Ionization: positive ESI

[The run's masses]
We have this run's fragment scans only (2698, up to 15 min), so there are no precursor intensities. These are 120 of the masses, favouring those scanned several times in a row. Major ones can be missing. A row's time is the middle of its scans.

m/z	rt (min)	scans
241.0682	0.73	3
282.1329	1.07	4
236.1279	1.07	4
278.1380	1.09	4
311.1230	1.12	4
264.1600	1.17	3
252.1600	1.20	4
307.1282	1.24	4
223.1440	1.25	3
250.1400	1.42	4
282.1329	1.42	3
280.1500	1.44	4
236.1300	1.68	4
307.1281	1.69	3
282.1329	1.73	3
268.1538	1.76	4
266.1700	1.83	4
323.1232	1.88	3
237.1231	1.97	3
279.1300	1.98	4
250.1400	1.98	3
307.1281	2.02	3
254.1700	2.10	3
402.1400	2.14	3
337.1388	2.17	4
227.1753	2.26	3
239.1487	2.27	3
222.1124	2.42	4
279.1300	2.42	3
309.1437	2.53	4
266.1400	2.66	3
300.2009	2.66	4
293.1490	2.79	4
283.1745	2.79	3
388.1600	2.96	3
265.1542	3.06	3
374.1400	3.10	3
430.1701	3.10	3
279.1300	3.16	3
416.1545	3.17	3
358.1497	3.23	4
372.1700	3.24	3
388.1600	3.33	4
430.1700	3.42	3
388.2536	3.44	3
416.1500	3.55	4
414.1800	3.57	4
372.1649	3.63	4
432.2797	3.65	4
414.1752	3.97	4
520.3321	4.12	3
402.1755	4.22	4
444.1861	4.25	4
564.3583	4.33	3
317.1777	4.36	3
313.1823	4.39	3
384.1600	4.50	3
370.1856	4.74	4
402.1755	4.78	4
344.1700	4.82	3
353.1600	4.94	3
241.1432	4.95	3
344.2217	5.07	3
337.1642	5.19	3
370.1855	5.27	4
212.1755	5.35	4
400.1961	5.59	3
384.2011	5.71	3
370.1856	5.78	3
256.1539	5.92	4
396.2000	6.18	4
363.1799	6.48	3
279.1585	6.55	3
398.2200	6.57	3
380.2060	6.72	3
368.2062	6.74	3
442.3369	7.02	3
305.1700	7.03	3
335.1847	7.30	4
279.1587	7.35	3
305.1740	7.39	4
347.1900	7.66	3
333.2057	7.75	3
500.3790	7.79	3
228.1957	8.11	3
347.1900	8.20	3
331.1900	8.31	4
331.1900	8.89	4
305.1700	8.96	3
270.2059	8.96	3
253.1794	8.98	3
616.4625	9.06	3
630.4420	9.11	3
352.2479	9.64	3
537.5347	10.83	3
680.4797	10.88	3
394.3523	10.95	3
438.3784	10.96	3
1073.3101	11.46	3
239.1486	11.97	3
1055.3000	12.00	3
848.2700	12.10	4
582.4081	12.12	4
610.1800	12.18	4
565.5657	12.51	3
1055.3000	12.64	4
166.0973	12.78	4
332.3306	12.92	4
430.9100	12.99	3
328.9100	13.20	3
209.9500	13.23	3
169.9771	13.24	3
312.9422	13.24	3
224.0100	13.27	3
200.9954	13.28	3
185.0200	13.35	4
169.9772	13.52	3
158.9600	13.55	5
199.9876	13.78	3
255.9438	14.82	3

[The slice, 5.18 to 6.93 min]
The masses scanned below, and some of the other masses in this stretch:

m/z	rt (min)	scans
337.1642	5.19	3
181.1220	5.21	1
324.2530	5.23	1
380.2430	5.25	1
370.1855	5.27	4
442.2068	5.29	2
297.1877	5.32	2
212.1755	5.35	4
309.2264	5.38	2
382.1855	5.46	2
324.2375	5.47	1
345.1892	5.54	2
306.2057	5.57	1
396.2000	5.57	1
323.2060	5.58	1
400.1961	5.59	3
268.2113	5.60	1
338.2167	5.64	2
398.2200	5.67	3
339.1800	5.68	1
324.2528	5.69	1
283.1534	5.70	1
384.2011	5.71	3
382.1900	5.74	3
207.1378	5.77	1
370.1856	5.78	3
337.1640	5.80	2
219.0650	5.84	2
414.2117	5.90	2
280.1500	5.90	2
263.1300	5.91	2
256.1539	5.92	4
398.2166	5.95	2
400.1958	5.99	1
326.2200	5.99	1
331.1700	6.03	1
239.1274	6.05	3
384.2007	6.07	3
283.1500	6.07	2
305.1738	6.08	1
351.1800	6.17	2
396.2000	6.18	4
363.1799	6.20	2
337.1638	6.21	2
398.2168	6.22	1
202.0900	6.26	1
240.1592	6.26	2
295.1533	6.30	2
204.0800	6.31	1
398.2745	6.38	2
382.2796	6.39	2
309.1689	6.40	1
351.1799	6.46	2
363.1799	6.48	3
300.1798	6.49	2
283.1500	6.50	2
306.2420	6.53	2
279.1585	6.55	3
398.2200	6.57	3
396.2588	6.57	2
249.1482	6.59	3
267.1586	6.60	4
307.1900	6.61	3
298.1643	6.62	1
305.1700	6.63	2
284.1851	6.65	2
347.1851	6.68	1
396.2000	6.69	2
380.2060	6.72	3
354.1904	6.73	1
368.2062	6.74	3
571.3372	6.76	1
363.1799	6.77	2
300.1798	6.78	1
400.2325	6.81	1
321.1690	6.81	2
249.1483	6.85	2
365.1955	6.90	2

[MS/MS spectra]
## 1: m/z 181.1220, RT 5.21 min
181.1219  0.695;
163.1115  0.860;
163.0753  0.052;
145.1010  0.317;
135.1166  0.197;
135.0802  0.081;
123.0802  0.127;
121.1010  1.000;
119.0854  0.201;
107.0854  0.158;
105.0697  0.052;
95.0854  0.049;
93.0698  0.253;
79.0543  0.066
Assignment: [M+H]+ of C11H16O2, probably Dihydroactinidiolide, CC1(C)CCCC2(C)OC(=O)C=C12. Class: Benzofurans.
Structure candidates for C11H16O2 [M+H]+, most likely first: 81% Dihydroactinidiolide, CC1(C)CCCC2(C)OC(=O)C=C12; 19% not listed
Annotated peaks: 79.0543 C6H7+; 93.0698 C7H9+; 95.0854 C7H11+; 105.0697 C8H9+; 107.0854 C8H11+; 119.0854 C9H11+; 123.0802 C8H11O+; 135.0802 C9H11O+; 135.1166 C10H15+; 163.1115 C11H15O+; 181.1219 precursor

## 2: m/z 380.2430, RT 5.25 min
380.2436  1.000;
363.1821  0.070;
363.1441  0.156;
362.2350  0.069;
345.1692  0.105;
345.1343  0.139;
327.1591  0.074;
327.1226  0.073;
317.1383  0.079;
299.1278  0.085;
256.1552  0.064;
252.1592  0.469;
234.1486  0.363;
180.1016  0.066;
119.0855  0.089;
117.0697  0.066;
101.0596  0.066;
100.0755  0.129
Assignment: Ion C21H34NO5+, likely [M+H]+ of C21H33NO5; structure open.
Annotated peaks: 100.0755 C5H10NO+; 101.0596 C5H9O2+; 117.0697 C9H9+; 119.0855 C9H11+; 180.1016 C10H14NO2+; 234.1486 C14H20NO2+; 252.1592 C14H22NO3+; 380.2436 precursor

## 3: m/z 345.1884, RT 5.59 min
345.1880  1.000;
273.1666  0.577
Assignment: Ion C15H30NaO7+, likely [M+Na]+ of C15H30O7; structure open. This scan alone may not settle the call.
Structure candidates for C15H30O7 [M+Na]+, most likely first: 38% CCCCOCCOCCOCCOCCOCCC(=O)O; 3% CC(O)COC(C)COC(C)COC(C)COCCC(=O)O; 59% not listed
Annotated peaks: 273.1666 C12H26NaO5+; 345.1880 precursor

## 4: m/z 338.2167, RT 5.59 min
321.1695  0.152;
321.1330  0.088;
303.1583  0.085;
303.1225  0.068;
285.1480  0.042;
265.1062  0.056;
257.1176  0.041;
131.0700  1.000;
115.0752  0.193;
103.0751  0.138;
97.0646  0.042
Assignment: Ion C15H32NO7+, likely [M+NH4]+ of C15H28O7; structure open.
Annotated peaks: 97.0646 C6H9O+; 103.0751 C5H11O2+; 115.0752 C6H11O2+; 131.0700 C6H11O3+

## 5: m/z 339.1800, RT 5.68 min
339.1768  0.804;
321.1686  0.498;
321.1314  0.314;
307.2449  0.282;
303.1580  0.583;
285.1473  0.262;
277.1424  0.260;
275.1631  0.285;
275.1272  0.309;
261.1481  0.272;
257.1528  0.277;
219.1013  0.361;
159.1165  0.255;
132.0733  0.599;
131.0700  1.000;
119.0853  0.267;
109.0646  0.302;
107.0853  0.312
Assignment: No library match. No formula scored well. Mass differences fit H2O to 321.1686, 2 H2O to 303.1580, 3 H2O to 285.1473, CH2O2 + H2O to 275.1631. Low-mass fragments fit 159.1165 C12H15+, 131.0700 C6H11O3+, 119.0853 C9H11+, 109.0646 C7H9O+, 107.0853 C8H11+.

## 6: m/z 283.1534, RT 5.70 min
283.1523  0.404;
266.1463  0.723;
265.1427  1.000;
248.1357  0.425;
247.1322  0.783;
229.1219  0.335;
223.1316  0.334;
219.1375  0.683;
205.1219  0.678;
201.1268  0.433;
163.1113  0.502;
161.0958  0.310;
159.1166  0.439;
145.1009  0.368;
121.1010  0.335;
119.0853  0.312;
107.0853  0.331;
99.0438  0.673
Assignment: Ion C15H23O5+, likely [M+H]+ of C15H22O5; structure open.
Structure candidates for C15H22O5 [M+H]+, most likely first: 7% CCC1C(=O)OC2OC3(C)CCC4CCCC1C42OO3; 5% artemisinin, CC1CCC2C(C)C(=O)OC3OC4(C)CCC1C32OO4; 3% CC1CCC2C(C)C(=O)OC3OC4CC1C32OC4(C)O; 85% not listed
Annotated peaks: 99.0438 C5H7O2+; 107.0853 C8H11+; 119.0853 C9H11+; 159.1166 C12H15+; 161.0958 C11H13O+; 163.1113 C11H15O+; 201.1268 C14H17O+; 205.1219 C13H17O2+; 219.1375 C14H19O2+; 223.1316 C13H19O3+; 229.1219 C15H17O2+; 247.1322 C15H19O3+; 265.1427 C15H21O4+; 283.1523 precursor

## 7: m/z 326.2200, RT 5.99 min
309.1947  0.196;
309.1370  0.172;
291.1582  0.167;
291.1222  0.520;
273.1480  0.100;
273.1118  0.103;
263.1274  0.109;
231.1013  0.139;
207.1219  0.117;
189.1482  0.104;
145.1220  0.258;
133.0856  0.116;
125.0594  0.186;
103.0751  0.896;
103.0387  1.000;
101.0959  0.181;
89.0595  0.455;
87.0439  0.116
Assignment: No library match. No formula scored well. Low-mass fragments fit 145.1220 C8H17O2+, 125.0594 C7H9O2+, 103.0751 C5H11O2+, 103.0387 C4H7O3+, 101.0959 C6H13O+, 89.0595 C4H9O2+, 87.0439 C4H7O2+. Possible markers: 89.0595 (polyethylene glycol unit).

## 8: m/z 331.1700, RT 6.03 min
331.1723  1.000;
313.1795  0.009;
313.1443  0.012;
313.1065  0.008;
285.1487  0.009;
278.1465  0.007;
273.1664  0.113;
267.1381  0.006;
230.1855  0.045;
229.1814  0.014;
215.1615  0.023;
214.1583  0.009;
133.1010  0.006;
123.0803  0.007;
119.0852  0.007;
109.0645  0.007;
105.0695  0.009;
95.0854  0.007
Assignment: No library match. No formula scored well. Low-mass fragments fit 123.0803 C8H11O+, 119.0852 C9H11+, 109.0645 C7H9O+, 105.0695 C8H9+, 95.0854 C7H11+.

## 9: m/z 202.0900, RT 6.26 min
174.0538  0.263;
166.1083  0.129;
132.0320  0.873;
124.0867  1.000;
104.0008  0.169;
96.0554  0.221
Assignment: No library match. No formula scored well. Low-mass fragments fit 124.0867 C6H10N3+.

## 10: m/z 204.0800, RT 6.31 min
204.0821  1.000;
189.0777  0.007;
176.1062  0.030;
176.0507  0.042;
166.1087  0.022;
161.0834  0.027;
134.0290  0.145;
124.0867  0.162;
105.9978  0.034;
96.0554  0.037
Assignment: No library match. No formula scored well. Low-mass fragments fit 124.0867 C6H10N3+, 96.0554 C4H6N3+.

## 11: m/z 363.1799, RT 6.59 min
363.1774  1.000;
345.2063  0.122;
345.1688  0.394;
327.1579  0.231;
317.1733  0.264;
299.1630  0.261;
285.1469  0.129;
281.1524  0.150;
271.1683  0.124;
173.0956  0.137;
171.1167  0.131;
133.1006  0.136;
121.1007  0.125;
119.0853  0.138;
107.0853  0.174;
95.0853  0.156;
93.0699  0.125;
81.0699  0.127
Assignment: The ion is C20H27O6+.
Annotated peaks: 81.0699 C6H9+; 93.0699 C7H9+; 95.0853 C7H11+; 107.0853 C8H11+; 119.0853 C9H11+; 171.1167 C13H15+; 173.0956 C12H13O+; 271.1683 C18H23O2+; 281.1524 C19H21O2+; 285.1469 C18H21O3+; 299.1630 C19H23O3+; 317.1733 C19H25O4+; 327.1579 C20H23O4+; 345.1688 C20H25O5+; 363.1774 precursor

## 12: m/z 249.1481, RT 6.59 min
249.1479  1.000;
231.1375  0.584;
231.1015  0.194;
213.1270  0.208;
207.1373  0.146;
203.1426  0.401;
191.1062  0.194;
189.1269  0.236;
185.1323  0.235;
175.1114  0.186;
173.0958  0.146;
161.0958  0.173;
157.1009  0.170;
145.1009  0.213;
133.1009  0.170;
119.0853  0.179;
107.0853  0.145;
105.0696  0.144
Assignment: The ion is C15H21O3+.
Annotated peaks: 105.0696 C8H9+; 107.0853 C8H11+; 119.0853 C9H11+; 157.1009 C12H13+; 161.0958 C11H13O+; 173.0958 C12H13O+; 175.1114 C12H15O+; 185.1323 C14H17+; 189.1269 C13H17O+; 191.1062 C12H15O2+; 203.1426 C14H19O+; 207.1373 C13H19O2+; 213.1270 C15H17O+; 231.1375 C15H19O2+; 249.1479 precursor

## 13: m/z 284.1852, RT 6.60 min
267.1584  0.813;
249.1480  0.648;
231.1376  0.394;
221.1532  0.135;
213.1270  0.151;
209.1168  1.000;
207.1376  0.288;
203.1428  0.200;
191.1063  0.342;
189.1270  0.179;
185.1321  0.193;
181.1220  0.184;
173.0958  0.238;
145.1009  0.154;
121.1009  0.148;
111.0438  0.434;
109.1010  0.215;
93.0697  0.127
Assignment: Ion C15H26NO4+, likely [M+NH4]+ of C15H22O4; structure open.
Annotated peaks: 93.0697 C7H9+; 109.1010 C8H13+; 111.0438 C6H7O2+; 173.0958 C12H13O+; 181.1220 C11H17O2+; 185.1321 C14H17+; 189.1270 C13H17O+; 191.1063 C12H15O2+; 203.1428 C14H19O+; 207.1376 C13H19O2+; 209.1168 C12H17O3+; 213.1270 C15H17O+; 221.1532 C14H21O2+; 231.1376 C15H19O2+; 249.1480 C15H21O3+; 267.1584 C15H23O4+

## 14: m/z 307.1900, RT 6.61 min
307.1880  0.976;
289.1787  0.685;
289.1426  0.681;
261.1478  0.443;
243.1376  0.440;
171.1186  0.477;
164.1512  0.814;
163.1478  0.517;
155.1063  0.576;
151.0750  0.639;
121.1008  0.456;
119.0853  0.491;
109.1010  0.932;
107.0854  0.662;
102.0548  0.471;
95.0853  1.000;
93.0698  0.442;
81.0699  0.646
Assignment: The ion is C18H27O4+.
Annotated peaks: 81.0699 C6H9+; 93.0698 C7H9+; 95.0853 C7H11+; 107.0854 C8H11+; 109.1010 C8H13+; 119.0853 C9H11+; 151.0750 C9H11O2+; 155.1063 C9H15O2+; 163.1478 C12H19+; 243.1376 C16H19O2+; 261.1478 C16H21O3+; 289.1787 C18H25O3+; 307.1880 precursor

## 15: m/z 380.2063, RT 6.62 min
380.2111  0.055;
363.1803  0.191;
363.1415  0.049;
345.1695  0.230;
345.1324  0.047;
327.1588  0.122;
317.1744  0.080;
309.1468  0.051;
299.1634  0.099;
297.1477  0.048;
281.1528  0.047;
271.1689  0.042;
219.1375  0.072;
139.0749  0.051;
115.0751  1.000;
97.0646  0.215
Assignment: Ion C20H30NO6+, likely [M+NH4]+ of C20H26O6; structure open.
Structure candidates for C20H26O6 [M+NH4]+, most likely first: 19% Enmein, C=C1C(=O)C23CC1CCC2C12COC(O)C1C(C)(C)C(O)CC2OC3=O; 4% CC1CC2OC(=O)C3(C)C(=O)CCC(C)(C23)C1(O)CCC1C=COC1=O; 77% not listed
Annotated peaks: 97.0646 C6H9O+; 115.0751 C6H11O2+; 139.0749 C8H11O2+; 219.1375 C14H19O2+; 271.1689 C18H23O2+; 281.1528 C19H21O2+; 297.1477 C19H21O3+; 299.1634 C19H23O3+; 309.1468 C20H21O3+; 317.1744 C19H25O4+; 327.1588 C20H23O4+; 345.1695 C20H25O5+; 363.1803 C20H27O6+

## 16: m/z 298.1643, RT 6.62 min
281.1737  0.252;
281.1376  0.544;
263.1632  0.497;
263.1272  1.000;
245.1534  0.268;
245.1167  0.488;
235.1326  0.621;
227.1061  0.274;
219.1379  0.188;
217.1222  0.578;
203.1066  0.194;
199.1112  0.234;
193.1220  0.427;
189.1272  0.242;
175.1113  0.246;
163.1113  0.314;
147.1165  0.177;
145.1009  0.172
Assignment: Ion C15H24NO5+, likely [M+NH4]+ of C15H20O5; structure open.
Annotated peaks: 147.1165 C11H15+; 163.1113 C11H15O+; 175.1113 C12H15O+; 189.1272 C13H17O+; 193.1220 C12H17O2+; 199.1112 C14H15O+; 203.1066 C13H15O2+; 217.1222 C14H17O2+; 219.1379 C14H19O2+; 227.1061 C15H15O2+; 235.1326 C14H19O3+; 245.1167 C15H17O3+; 263.1272 C15H19O4+; 281.1376 C15H21O5+

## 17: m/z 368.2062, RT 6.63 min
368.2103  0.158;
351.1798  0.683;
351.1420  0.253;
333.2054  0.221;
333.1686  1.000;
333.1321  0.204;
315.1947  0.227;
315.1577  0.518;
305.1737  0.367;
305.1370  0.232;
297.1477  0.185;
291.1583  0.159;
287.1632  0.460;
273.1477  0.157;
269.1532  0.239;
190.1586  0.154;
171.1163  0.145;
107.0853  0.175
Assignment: Ion C19H30NO6+, likely [M+NH4]+ of C19H26O6; structure open.
Annotated peaks: 107.0853 C8H11+; 171.1163 C13H15+; 190.1586 C13H20N+; 269.1532 C18H21O2+; 273.1477 C17H21O3+; 287.1632 C18H23O3+; 291.1583 C17H23O4+; 297.1477 C19H21O3+; 305.1370 C17H21O5+; 305.1737 C18H25O4+; 315.1577 C19H23O4+; 333.1686 C19H25O5+; 351.1798 C19H27O6+; 368.2103 precursor

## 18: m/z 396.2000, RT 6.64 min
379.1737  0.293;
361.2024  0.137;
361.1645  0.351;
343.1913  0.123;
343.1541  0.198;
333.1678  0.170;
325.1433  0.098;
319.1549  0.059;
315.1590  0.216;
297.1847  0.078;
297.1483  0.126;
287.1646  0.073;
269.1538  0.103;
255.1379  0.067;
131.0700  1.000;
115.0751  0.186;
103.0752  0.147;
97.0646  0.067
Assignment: Ion C20H30NO7+, likely [M+NH4]+ of C20H26O7; structure open.
Annotated peaks: 97.0646 C6H9O+; 103.0752 C5H11O2+; 115.0751 C6H11O2+; 131.0700 C6H11O3+; 255.1379 C17H19O2+; 269.1538 C18H21O2+; 287.1646 C18H23O3+; 297.1483 C19H21O3+; 315.1590 C19H23O4+; 325.1433 C20H21O4+; 333.1678 C19H25O5+; 343.1541 C20H23O5+; 361.1645 C20H25O6+; 379.1737 C20H27O7+

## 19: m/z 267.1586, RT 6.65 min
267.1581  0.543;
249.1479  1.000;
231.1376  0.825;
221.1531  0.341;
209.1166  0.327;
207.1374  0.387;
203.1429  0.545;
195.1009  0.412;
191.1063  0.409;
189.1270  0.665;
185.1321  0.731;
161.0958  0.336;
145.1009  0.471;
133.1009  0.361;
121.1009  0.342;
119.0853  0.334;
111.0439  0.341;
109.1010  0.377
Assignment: The ion is C15H23O4+.
Annotated peaks: 109.1010 C8H13+; 111.0439 C6H7O2+; 119.0853 C9H11+; 161.0958 C11H13O+; 185.1321 C14H17+; 189.1270 C13H17O+; 191.1063 C12H15O2+; 195.1009 C11H15O3+; 203.1429 C14H19O+; 207.1374 C13H19O2+; 209.1166 C12H17O3+; 221.1531 C14H21O2+; 231.1376 C15H19O2+; 249.1479 C15H21O3+; 267.1581 precursor

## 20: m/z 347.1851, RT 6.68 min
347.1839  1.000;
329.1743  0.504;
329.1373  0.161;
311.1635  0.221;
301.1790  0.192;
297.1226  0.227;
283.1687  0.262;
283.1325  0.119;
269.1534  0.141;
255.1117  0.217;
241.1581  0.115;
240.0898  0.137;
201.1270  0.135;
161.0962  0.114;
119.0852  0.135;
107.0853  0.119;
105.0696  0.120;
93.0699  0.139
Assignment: The ion is C20H27O5+.
Annotated peaks: 93.0699 C7H9+; 105.0696 C8H9+; 107.0853 C8H11+; 119.0852 C9H11+; 161.0962 C11H13O+; 201.1270 C14H17O+; 241.1581 C17H21O+; 269.1534 C18H21O2+; 283.1325 C18H19O3+; 283.1687 C19H23O2+; 301.1790 C19H25O3+; 311.1635 C20H23O3+; 329.1743 C20H25O4+; 347.1839 precursor

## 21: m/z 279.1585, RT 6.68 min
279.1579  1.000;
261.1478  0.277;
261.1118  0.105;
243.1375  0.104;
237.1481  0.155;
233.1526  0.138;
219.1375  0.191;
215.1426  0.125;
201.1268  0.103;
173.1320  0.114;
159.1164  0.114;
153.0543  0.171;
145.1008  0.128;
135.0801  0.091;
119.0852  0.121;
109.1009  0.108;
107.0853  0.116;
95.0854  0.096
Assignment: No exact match. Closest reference: artemisinin, CC1CCC2C(C)C(=O)OC3OC4(C)CCC1C32OO4 ([M+H-H2O]+ 265.1434), shifted by +14.0157 (+CH2). That gives C16H23O4+. The formula is firmer than the structure.
Annotated peaks: 95.0854 C7H11+; 107.0853 C8H11+; 109.1009 C8H13+; 119.0852 C9H11+; 135.0801 C9H11O+; 159.1164 C12H15+; 173.1320 C13H17+; 201.1268 C14H17O+; 215.1426 C15H19O+; 219.1375 C14H19O2+; 233.1526 C15H21O2+; 237.1481 C14H21O3+; 243.1375 C16H19O2+; 261.1478 C16H21O3+; 279.1579 precursor

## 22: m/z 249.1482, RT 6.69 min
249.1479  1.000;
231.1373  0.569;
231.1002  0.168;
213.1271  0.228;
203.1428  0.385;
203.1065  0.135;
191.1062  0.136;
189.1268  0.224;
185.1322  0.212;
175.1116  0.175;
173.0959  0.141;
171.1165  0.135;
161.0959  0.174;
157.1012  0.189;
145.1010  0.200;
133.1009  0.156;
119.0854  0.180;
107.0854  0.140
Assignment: The ion is C15H21O3+.
Annotated peaks: 107.0854 C8H11+; 119.0854 C9H11+; 157.1012 C12H13+; 161.0959 C11H13O+; 171.1165 C13H15+; 173.0959 C12H13O+; 175.1116 C12H15O+; 185.1322 C14H17+; 189.1268 C13H17O+; 191.1062 C12H15O2+; 203.1065 C13H15O2+; 203.1428 C14H19O+; 213.1271 C15H17O+; 231.1373 C15H19O2+; 249.1479 precursor

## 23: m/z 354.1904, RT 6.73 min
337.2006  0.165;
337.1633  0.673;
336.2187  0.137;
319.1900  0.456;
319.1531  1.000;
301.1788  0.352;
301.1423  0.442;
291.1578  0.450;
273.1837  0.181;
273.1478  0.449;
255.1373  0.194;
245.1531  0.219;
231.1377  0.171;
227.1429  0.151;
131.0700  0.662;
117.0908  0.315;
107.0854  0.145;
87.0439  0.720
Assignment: Ion C18H28NO6+, likely [M+NH4]+ of C18H24O6; structure open.
Annotated peaks: 87.0439 C4H7O2+; 107.0854 C8H11+; 117.0908 C6H13O2+; 131.0700 C6H11O3+; 227.1429 C16H19O+; 231.1377 C15H19O2+; 245.1531 C16H21O2+; 255.1373 C17H19O2+; 273.1478 C17H21O3+; 291.1578 C17H23O4+; 301.1423 C18H21O4+; 319.1531 C18H23O5+; 337.1633 C18H25O6+

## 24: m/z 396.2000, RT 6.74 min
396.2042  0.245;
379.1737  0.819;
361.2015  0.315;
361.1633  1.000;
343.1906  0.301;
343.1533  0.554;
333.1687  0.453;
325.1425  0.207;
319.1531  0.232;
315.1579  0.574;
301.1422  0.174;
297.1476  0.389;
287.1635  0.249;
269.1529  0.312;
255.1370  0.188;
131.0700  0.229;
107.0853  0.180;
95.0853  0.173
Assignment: Ion C20H30NO7+, likely [M+NH4]+ of C20H26O7; structure open.
Annotated peaks: 95.0853 C7H11+; 107.0853 C8H11+; 131.0700 C6H11O3+; 255.1370 C17H19O2+; 269.1529 C18H21O2+; 287.1635 C18H23O3+; 297.1476 C19H21O3+; 301.1422 C18H21O4+; 315.1579 C19H23O4+; 319.1531 C18H23O5+; 325.1425 C20H21O4+; 333.1687 C19H25O5+; 343.1533 C20H23O5+; 361.1633 C20H25O6+; 379.1737 C20H27O7+; 396.2042 precursor

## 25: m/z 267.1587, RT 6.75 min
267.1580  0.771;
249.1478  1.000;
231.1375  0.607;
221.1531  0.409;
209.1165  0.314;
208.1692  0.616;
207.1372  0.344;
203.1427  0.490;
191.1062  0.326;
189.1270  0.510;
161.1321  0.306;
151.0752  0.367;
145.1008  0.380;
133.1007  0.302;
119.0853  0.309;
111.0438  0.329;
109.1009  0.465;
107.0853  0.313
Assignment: The ion is C15H23O4+.
Annotated peaks: 107.0853 C8H11+; 109.1009 C8H13+; 111.0438 C6H7O2+; 119.0853 C9H11+; 151.0752 C9H11O2+; 161.1321 C12H17+; 189.1270 C13H17O+; 191.1062 C12H15O2+; 203.1427 C14H19O+; 207.1372 C13H19O2+; 209.1165 C12H17O3+; 221.1531 C14H21O2+; 231.1375 C15H19O2+; 249.1478 C15H21O3+; 267.1580 precursor

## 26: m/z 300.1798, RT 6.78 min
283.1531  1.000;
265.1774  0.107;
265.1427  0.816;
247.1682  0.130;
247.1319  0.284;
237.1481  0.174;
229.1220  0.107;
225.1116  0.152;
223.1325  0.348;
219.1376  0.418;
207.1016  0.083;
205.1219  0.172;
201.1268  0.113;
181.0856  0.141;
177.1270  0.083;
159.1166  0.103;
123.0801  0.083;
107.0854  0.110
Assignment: The ion is C15H26NO5+.
Annotated peaks: 107.0854 C8H11+; 123.0801 C8H11O+; 159.1166 C12H15+; 177.1270 C12H17O+; 181.0856 C10H13O3+; 201.1268 C14H17O+; 205.1219 C13H17O2+; 207.1016 C12H15O3+; 219.1376 C14H19O2+; 223.1325 C13H19O3+; 225.1116 C12H17O4+; 229.1220 C15H17O2+; 237.1481 C14H21O3+; 247.1319 C15H19O3+; 265.1427 C15H21O4+; 283.1531 C15H23O5+

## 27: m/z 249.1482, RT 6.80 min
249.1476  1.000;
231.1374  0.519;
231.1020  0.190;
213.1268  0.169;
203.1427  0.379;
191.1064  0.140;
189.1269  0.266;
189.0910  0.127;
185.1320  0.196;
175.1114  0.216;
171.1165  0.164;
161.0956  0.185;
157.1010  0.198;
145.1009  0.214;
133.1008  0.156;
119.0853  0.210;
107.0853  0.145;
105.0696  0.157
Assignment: The ion is C15H21O3+.
Annotated peaks: 105.0696 C8H9+; 107.0853 C8H11+; 119.0853 C9H11+; 157.1010 C12H13+; 161.0956 C11H13O+; 171.1165 C13H15+; 175.1114 C12H15O+; 185.1320 C14H17+; 189.0910 C12H13O2+; 189.1269 C13H17O+; 191.1064 C12H15O2+; 203.1427 C14H19O+; 213.1268 C15H17O+; 231.1374 C15H19O2+; 249.1476 precursor

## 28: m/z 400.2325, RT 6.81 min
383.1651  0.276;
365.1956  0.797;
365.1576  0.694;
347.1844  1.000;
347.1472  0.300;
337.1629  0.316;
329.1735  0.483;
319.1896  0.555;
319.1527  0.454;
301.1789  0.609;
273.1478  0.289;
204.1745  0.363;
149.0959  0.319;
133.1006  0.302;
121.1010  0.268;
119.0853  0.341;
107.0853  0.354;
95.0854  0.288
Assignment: Tentative composition C20H34NO7+.
Annotated peaks: 95.0854 C7H11+; 107.0853 C8H11+; 119.0853 C9H11+; 149.0959 C10H13O+; 204.1745 C14H22N+; 273.1478 C17H21O3+; 301.1789 C19H25O3+; 319.1527 C18H23O5+; 319.1896 C19H27O4+; 329.1735 C20H25O4+; 337.1629 C18H25O6+; 347.1844 C20H27O5+; 365.1956 C20H29O6+

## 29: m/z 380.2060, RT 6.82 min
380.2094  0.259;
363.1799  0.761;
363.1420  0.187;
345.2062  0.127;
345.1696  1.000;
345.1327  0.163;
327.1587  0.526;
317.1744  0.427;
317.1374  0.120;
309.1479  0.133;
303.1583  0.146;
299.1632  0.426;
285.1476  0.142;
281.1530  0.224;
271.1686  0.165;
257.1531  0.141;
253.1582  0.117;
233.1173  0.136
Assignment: Ion C20H30NO6+, likely [M+NH4]+ of C20H26O6; structure open.
Annotated peaks: 233.1173 C14H17O3+; 253.1582 C18H21O+; 257.1531 C17H21O2+; 271.1686 C18H23O2+; 281.1530 C19H21O2+; 285.1476 C18H21O3+; 299.1632 C19H23O3+; 303.1583 C18H23O4+; 309.1479 C20H21O3+; 317.1374 C18H21O5+; 317.1744 C19H25O4+; 327.1587 C20H23O4+; 345.1696 C20H25O5+; 363.1799 C20H27O6+; 380.2094 precursor

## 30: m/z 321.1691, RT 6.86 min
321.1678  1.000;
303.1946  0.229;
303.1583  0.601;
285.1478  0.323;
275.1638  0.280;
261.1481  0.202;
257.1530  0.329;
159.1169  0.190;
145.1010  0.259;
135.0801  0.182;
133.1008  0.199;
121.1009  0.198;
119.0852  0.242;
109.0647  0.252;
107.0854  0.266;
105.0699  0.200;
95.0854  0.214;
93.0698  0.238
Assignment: Ion C18H25O5+, likely [M+H]+ of C18H24O5; structure open.
Annotated peaks: 93.0698 C7H9+; 95.0854 C7H11+; 105.0699 C8H9+; 107.0854 C8H11+; 109.0647 C7H9O+; 119.0852 C9H11+; 135.0801 C9H11O+; 159.1169 C12H15+; 257.1530 C17H21O2+; 261.1481 C16H21O3+; 275.1638 C17H23O3+; 285.1478 C18H21O3+; 303.1583 C18H23O4+; 321.1678 precursor

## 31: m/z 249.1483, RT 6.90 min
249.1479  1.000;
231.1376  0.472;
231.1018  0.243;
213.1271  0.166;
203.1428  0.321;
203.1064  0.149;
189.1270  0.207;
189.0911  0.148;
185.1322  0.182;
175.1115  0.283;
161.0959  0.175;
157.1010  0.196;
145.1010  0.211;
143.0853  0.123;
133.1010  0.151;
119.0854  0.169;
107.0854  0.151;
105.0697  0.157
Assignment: Ion C15H21O3+, likely [M+H]+ of C15H20O3; structure open. Class: Prenol lipids.
Annotated peaks: 105.0697 C8H9+; 107.0854 C8H11+; 119.0854 C9H11+; 143.0853 C11H11+; 157.1010 C12H13+; 161.0959 C11H13O+; 175.1115 C12H15O+; 185.1322 C14H17+; 189.0911 C12H13O2+; 189.1270 C13H17O+; 203.1064 C13H15O2+; 203.1428 C14H19O+; 213.1271 C15H17O+; 231.1376 C15H19O2+; 249.1479 precursor

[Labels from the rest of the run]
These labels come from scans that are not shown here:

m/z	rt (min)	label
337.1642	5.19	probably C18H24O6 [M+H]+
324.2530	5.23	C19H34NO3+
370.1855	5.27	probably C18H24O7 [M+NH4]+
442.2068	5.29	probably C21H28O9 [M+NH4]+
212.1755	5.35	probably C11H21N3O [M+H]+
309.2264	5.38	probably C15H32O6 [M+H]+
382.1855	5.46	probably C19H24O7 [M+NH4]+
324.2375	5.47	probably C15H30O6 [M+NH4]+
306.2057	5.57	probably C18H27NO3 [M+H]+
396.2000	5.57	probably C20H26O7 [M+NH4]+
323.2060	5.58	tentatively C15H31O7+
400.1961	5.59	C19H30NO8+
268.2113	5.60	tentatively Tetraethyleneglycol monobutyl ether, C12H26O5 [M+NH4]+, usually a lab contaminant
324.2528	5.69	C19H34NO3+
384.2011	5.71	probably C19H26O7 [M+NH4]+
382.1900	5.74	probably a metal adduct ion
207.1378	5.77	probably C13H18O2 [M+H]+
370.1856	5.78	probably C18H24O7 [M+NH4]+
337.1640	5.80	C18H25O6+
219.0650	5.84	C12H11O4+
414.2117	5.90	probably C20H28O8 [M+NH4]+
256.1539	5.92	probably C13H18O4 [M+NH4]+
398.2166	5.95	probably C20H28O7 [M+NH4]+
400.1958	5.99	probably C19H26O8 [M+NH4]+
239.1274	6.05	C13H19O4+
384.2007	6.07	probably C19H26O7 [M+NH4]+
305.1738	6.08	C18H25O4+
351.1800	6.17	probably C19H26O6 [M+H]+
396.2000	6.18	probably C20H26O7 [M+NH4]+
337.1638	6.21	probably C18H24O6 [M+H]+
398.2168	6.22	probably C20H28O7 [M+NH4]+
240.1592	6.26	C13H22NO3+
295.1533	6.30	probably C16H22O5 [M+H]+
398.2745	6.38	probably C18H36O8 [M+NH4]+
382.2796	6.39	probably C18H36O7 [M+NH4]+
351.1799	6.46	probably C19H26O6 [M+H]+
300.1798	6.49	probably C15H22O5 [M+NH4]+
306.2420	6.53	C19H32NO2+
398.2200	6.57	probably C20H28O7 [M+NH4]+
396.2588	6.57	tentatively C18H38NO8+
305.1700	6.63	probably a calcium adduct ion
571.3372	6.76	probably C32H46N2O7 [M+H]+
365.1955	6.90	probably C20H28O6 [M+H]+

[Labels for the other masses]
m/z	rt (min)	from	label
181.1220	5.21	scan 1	likely Dihydroactinidiolide, C11H16O2 [M+H]+
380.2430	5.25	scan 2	probably C21H33NO5 [M+H]+
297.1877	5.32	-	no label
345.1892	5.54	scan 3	probably C15H30O7 [M+Na]+
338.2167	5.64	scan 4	probably C15H28O7 [M+NH4]+
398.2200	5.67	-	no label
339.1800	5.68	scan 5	no label
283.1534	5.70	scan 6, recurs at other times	probably C15H22O5 [M+H]+ (perhaps background, or a peak's tail)
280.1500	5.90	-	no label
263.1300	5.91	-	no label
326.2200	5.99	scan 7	no label
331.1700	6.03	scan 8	no label
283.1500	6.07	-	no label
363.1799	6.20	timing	probably [M+H-H2O]+ of the molecule that gives 398.2168 (C20H28O7)
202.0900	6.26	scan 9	no label
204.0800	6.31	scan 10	no label
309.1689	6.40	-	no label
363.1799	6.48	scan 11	C20H27O6+
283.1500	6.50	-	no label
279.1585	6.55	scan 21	C16H23O4+
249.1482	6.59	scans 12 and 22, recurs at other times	C15H21O3+ (perhaps background, or a peak's tail)
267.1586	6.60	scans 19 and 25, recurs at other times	C15H23O4+ (perhaps background, or a peak's tail)
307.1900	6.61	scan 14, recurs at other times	C18H27O4+ (perhaps background, or a peak's tail)
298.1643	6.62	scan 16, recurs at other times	probably C15H20O5 [M+NH4]+ (perhaps background, or a peak's tail)
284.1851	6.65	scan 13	probably C15H22O4 [M+NH4]+
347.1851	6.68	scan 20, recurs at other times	C20H27O5+ (perhaps background, or a peak's tail)
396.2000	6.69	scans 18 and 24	probably C20H26O7 [M+NH4]+
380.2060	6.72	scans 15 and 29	probably C20H26O6 [M+NH4]+
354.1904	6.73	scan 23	probably C18H24O6 [M+NH4]+
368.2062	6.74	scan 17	probably C19H26O6 [M+NH4]+
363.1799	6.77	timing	probably [M+H]+ of the molecule that gives 380.2060 (C20H26O6)
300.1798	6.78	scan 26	C15H26NO5+
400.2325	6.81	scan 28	tentatively C20H34NO7+
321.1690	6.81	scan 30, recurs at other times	probably C18H24O5 [M+H]+ (perhaps background, or a peak's tail)
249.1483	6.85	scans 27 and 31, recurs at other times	probably C15H20O3 [M+H]+ (perhaps background, or a peak's tail)

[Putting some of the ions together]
- At 6.22 min, 2 masses probably come from one molecule, C20H28O7: 398.2168 [M+NH4]+ and 363.1799 [M+H-H2O]+.
- At 6.72 min, 2 masses probably come from one molecule, C20H26O6: 380.2060 [M+NH4]+ and 363.1799 [M+H]+.